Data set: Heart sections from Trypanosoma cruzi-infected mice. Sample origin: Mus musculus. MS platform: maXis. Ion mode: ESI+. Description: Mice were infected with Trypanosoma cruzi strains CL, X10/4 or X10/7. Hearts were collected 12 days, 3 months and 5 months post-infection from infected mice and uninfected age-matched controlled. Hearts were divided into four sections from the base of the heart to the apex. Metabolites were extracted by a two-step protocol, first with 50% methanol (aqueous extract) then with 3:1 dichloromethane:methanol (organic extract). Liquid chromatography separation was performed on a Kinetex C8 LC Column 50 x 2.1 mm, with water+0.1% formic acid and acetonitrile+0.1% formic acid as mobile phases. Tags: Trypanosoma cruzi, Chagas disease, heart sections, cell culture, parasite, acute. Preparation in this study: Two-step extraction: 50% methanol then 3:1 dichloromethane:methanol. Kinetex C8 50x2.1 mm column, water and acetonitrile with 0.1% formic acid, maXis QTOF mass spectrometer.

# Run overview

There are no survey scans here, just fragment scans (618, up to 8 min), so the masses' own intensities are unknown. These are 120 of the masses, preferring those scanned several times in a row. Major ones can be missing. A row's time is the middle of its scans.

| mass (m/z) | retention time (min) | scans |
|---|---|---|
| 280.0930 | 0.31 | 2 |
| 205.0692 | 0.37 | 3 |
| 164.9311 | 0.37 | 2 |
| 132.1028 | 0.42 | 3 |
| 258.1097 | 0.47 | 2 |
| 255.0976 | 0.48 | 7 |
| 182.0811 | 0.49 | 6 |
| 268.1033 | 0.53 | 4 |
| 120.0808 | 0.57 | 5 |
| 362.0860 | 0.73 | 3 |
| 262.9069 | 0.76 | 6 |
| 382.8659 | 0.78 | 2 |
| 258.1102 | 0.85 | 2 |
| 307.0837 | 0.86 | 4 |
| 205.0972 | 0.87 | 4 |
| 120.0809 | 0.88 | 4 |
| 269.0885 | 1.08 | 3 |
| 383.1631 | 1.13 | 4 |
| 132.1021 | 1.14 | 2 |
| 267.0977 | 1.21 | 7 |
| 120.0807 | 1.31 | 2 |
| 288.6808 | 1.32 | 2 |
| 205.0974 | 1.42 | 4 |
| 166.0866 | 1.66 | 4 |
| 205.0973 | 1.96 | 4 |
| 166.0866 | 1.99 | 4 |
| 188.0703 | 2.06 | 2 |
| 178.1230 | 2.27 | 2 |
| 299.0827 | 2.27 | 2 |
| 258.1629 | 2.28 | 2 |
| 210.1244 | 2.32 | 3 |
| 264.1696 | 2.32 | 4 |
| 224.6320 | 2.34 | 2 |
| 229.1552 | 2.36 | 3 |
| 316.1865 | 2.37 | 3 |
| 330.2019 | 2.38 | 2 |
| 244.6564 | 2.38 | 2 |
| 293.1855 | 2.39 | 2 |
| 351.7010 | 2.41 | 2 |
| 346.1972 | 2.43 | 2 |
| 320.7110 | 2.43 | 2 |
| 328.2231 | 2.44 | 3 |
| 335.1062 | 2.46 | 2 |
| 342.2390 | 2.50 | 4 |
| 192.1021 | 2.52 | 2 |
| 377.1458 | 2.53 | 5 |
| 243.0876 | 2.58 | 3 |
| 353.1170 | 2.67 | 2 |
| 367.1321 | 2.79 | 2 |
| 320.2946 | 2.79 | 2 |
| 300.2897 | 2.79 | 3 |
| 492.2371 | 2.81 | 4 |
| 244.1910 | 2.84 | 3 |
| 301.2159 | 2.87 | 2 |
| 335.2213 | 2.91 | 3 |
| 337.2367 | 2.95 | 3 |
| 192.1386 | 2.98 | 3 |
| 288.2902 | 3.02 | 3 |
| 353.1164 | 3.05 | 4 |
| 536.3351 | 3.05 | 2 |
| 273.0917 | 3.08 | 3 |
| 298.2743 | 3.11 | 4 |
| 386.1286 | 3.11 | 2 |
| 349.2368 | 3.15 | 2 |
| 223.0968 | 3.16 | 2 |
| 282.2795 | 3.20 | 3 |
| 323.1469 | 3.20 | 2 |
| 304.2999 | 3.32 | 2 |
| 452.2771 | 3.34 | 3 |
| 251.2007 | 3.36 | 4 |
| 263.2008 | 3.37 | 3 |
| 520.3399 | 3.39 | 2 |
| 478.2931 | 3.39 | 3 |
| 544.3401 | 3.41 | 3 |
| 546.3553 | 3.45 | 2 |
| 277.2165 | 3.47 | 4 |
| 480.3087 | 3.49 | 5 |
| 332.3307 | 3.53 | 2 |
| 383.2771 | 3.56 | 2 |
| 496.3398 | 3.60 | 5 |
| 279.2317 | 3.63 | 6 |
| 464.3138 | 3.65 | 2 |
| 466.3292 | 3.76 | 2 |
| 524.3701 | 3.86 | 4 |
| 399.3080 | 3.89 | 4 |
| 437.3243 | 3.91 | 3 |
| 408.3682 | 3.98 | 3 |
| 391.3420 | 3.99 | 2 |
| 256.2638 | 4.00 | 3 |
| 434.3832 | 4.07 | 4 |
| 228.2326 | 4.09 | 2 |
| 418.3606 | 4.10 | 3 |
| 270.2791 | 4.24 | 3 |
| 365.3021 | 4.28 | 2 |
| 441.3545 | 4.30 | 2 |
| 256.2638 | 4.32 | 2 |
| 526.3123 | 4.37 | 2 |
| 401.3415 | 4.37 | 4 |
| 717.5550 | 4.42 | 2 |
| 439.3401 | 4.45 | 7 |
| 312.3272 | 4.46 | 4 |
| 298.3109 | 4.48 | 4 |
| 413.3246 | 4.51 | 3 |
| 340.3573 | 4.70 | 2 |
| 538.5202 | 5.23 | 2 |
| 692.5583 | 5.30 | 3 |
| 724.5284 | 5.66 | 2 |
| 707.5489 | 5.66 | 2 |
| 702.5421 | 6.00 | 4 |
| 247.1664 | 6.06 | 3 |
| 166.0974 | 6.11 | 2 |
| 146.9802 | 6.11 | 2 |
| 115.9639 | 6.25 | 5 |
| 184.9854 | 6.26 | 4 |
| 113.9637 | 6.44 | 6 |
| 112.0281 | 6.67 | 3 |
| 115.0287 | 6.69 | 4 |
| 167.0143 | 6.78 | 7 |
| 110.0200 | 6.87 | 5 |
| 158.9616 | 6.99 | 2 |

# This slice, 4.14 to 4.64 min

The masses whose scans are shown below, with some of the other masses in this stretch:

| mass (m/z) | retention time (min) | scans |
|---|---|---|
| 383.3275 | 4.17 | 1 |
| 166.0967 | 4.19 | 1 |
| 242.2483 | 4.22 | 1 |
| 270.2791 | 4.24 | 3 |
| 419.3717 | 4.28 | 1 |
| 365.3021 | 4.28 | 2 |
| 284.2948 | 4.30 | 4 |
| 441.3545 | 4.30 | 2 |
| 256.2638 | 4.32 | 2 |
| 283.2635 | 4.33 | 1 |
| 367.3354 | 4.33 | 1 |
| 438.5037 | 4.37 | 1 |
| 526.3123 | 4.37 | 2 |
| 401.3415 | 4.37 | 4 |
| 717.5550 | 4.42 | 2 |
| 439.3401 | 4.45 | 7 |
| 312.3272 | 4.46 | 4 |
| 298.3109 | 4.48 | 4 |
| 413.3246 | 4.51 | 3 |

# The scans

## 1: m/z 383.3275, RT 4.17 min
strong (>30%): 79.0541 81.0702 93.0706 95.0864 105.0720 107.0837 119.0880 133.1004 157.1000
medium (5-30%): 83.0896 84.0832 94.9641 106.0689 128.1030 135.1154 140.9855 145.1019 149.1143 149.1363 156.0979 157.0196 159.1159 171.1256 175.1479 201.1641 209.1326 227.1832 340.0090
Fragments with one fitting formula: 145.1019 C11H13+, 95.0864 C7H11+, 93.0706 C7H9+, 81.0702 C6H9+, 79.0541 C6H7+. Candidate ion formulas, none certain: C22H43N2O3+ 0.33.

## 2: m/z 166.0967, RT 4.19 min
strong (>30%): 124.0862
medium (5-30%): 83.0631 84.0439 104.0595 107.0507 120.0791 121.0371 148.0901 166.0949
Ion C8H12N3O+, likely [M+H]+ of C8H11N3O; structure open. A better scan would help confirm this.
Peaks:
84.0439: C4H6NO+ (C4H6N2 lost)
124.0862: C6H10N3+ (C2H2O lost)
Possible structures for C8H11N3O [M+H]+ (probability):
CC(=O)Nc1ccc(C)c(N)n1 (in silico) (0.07)
CC(=O)Nc1cc(C)cc(N)n1 (in silico) (0.03)
CC(=O)Nc1nc(N)ccc1C (in silico) (0.03)
other (0.87)

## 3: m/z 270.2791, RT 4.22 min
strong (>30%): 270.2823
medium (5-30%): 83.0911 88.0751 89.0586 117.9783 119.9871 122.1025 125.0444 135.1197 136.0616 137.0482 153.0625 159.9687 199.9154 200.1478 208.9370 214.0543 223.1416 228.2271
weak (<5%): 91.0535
Fragments with one fitting formula: 88.0751 C4H10NO+.

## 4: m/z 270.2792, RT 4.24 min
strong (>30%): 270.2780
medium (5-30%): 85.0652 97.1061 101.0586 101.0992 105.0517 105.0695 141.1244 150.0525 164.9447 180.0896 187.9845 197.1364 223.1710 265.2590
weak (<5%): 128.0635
Tentative composition C17H36NO+. A better scan would help confirm this.

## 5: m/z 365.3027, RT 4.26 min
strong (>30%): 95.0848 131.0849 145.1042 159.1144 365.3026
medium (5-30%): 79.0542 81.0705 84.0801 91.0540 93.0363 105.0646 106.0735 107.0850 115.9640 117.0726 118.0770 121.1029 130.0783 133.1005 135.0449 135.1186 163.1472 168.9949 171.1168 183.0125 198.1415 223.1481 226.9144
Fragments with one fitting formula: 131.0849 C10H11+, 107.0850 C8H11+, 91.0540 C7H7+, 84.0801 C5H10N+, 81.0705 C6H9+, 79.0542 C6H7+. Possible markers: 91.0540 (benzyl or tropylium), 84.0801 (lysine or pipecolate immonium).

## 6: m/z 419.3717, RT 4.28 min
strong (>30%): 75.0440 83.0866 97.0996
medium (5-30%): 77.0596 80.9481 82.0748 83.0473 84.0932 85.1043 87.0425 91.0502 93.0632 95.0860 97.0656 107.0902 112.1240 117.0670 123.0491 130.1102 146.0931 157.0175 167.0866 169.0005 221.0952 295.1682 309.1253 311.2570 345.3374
Fragments with one fitting formula: 97.0656 C6H9O+, 95.0860 C7H11+, 83.0866 C6H11+, 77.0596 C3H9O2+, 75.0440 C3H7O2+.

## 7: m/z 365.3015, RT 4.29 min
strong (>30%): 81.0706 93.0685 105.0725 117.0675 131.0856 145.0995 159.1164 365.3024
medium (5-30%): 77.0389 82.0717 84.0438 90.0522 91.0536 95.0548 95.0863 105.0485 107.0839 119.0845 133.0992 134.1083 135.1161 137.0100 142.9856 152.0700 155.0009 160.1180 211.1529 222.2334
Fragments with one fitting formula: 159.1164 C12H15+, 131.0856 C10H11+, 95.0863 C7H11+, 84.0438 C4H6NO+, 81.0706 C6H9+, 77.0389 C6H5+.

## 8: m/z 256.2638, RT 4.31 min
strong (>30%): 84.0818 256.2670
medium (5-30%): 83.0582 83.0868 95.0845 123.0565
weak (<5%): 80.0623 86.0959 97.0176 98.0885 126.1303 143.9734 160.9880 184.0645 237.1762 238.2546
Precursor loses H2O to 238.2546. Fragments with one fitting formula: 86.0959 C5H12N+, 84.0818 C5H10N+. Possible markers: 86.0959 (leucine or isoleucine immonium), 84.0818 (lysine or pipecolate immonium).

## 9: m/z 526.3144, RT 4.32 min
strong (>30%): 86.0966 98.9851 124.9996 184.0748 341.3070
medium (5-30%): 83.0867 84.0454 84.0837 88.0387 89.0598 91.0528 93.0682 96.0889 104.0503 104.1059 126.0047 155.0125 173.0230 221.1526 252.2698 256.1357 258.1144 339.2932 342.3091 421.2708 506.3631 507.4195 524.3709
Likely the lipid LPS 18:0 (C24H48NO9P, [M+H]+).
Peaks:
84.0454: C4H6NO+
86.0966: C5H12N+
88.0387: C3H6NO2+
89.0598: C4H9O2+
98.9851: H4O4P+
104.0503: C7H6N+
104.1059: C5H14NO+
124.9996: C2H6O4P+
184.0748: C12H10NO+
221.1526: C14H21O2+
252.2698: C17H34N+
341.3070: C21H41O3+
421.2708: C21H42O6P+

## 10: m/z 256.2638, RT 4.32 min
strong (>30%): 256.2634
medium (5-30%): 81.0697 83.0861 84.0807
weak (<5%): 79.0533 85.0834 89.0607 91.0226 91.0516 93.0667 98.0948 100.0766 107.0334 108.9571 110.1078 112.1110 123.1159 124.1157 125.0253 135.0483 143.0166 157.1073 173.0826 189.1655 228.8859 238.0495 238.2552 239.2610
Ion C16H34NO+, likely [M+H]+ of C16H33NO; structure open.
Peaks:
79.0533: C6H7+
81.0697: C6H9+
83.0861: C6H11+
84.0807: C5H10N+
100.0766: C5H10NO+
112.1110: C7H14N+
123.1159: C9H15+
256.2634: precursor

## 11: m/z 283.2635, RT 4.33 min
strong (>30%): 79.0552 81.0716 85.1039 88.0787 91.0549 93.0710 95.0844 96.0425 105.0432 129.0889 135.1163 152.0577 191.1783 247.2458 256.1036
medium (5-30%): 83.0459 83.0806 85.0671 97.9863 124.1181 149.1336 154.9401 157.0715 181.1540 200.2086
Ion C18H35O2+, likely [M+H]+ of C18H34O2; structure open. Much of the strong signal is not assigned to this ion.

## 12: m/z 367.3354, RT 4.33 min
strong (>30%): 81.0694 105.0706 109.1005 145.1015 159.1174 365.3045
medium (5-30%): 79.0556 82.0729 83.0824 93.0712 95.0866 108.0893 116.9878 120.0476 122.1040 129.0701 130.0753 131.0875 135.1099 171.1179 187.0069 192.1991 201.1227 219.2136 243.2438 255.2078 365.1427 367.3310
Composition C27H43+; not identified further. Much of the strong signal is not assigned to this ion.

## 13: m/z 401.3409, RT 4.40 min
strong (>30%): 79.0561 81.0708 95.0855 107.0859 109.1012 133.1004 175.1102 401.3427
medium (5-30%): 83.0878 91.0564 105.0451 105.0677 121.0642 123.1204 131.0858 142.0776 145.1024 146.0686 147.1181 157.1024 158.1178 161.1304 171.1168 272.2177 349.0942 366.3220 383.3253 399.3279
[M+H]+ of C27H44O2; probably 7-Oxocholesterol, CC(C)CCCC(C)C1CCC2C3C(=O)C=C4CC(O)CCC4(C)C3CCC12C or a near isomer.
Peaks:
81.0708: C6H9+
95.0855: C7H11+
107.0859: C8H11+
109.1012: C8H13+
121.0642: C8H9O+
131.0858: C10H11+
133.1004: C10H13+
142.0776: C11H10+•
171.1168: C13H15+
401.3427: precursor
Possible structures for C27H44O2 [M+H]+ (probability):
7-Oxocholesterol, CC(C)CCCC(C)C1CCC2C3C(=O)C=C4CC(O)CCC4(C)C3CCC12C (0.42)
alfacalcidol, C=C1C(=CC=C2CCCC3(C)C2CCC3C(C)CCCC(C)C)CC(O)CC1O (0.09)
CC(C)CCCC(C)C1CCC2C3CC(O)=C4CC5OC5CC4(C)C3CCC12C (0.07)
CCCCCCCCC1CCC2C3C(=O)C=C4CC(O)CCC4(C)C3CCC12C (0.06)
other (0.36)

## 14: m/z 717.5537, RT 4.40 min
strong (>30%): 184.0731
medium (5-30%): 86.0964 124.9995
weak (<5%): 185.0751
Ion C39H78N2O7P+, likely [M+H]+ of C39H77N2O7P; structure open.
Peaks:
86.0964: C5H12N+
124.9995: C2H6O4P+
184.0731: C5H15NO4P+

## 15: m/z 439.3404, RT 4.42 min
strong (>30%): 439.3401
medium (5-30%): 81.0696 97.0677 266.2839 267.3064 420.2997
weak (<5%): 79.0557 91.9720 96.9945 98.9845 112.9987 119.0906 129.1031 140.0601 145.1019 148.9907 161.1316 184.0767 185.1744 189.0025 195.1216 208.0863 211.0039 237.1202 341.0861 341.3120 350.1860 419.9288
Fragments with one fitting formula: 145.1019 C11H13+, 129.1031 C6H13N2O+, 81.0696 C6H9+.

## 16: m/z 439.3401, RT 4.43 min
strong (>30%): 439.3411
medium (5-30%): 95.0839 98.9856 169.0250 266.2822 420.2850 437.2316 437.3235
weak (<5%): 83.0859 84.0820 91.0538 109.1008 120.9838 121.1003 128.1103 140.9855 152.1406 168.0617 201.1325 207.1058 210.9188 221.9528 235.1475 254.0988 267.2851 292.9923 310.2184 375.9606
Fragments with one fitting formula: 109.1008 C8H13+, 91.0538 C7H7+, 83.0859 C6H11+. Possible markers: 91.0538 (benzyl or tropylium).

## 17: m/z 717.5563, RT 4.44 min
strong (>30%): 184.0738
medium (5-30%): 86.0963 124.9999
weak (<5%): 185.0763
Tentative composition C39H78N2O7P+.
Peaks:
86.0963: C5H12N+
124.9999: C2H6O4P+
184.0738: C5H15NO4P+

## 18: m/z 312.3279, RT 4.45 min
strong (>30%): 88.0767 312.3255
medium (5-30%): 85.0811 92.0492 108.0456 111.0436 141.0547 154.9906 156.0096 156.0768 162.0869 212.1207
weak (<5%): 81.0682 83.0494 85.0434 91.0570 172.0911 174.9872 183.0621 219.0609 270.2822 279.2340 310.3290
Tentative composition C20H42NO+. A better scan would help confirm this.

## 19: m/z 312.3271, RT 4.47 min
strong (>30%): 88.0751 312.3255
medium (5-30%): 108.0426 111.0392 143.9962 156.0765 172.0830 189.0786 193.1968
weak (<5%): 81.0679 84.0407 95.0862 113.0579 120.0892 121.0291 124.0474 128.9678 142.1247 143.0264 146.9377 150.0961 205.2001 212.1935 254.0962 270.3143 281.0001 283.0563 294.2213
Tentative composition C20H42NO+. A better scan would help confirm this.

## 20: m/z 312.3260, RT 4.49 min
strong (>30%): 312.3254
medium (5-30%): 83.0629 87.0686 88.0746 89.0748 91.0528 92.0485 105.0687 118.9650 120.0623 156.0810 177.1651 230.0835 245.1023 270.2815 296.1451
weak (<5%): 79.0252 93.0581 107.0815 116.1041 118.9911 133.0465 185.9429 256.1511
Tentative composition C20H42NO+.

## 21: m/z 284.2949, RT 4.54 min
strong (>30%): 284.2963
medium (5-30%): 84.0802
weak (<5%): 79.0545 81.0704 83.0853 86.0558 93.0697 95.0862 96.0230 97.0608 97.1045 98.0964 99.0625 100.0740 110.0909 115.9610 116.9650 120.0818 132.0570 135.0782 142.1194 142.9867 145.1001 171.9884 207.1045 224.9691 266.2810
Ion C18H38NO+, likely [M+H]+ of C18H37NO; structure open.

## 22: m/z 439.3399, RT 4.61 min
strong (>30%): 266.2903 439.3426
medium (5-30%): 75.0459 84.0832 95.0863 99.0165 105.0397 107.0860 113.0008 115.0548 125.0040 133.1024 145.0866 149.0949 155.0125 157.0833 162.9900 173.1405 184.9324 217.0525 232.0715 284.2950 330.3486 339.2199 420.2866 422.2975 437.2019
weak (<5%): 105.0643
Fragments with one fitting formula: 145.0866 C7H13O3+, 115.0548 C9H7+, 107.0860 C8H11+, 95.0863 C7H11+.

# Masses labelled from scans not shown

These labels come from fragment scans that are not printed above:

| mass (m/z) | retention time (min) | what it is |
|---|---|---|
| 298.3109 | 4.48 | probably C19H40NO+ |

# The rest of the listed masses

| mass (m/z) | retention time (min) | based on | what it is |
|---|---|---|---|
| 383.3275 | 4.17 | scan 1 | unlabelled |
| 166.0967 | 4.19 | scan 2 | probably C8H11N3O [M+H]+ |
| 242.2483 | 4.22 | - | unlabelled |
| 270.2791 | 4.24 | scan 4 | tentatively C17H36NO+ |
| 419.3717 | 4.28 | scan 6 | unlabelled |
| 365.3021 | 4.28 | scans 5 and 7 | unlabelled |
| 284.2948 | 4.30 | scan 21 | probably C18H37NO [M+H]+ |
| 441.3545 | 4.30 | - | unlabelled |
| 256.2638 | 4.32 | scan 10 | probably C16H33NO [M+H]+ |
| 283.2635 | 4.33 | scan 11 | probably C18H34O2 [M+H]+ (the spectrum may be mixed) |
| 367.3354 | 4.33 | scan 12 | probably C27H43+ (the spectrum may be mixed) |
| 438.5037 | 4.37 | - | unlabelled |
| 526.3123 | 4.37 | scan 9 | likely LPS 18:0, C24H48NO9P [M+H]+ |
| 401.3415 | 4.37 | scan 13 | likely 7-Oxocholesterol or an isomer, C27H44O2 [M+H]+ |
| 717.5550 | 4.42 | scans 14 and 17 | probably C39H77N2O7P [M+H]+ |
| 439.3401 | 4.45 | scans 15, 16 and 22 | unlabelled |
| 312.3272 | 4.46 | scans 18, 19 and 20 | tentatively C20H42NO+ |
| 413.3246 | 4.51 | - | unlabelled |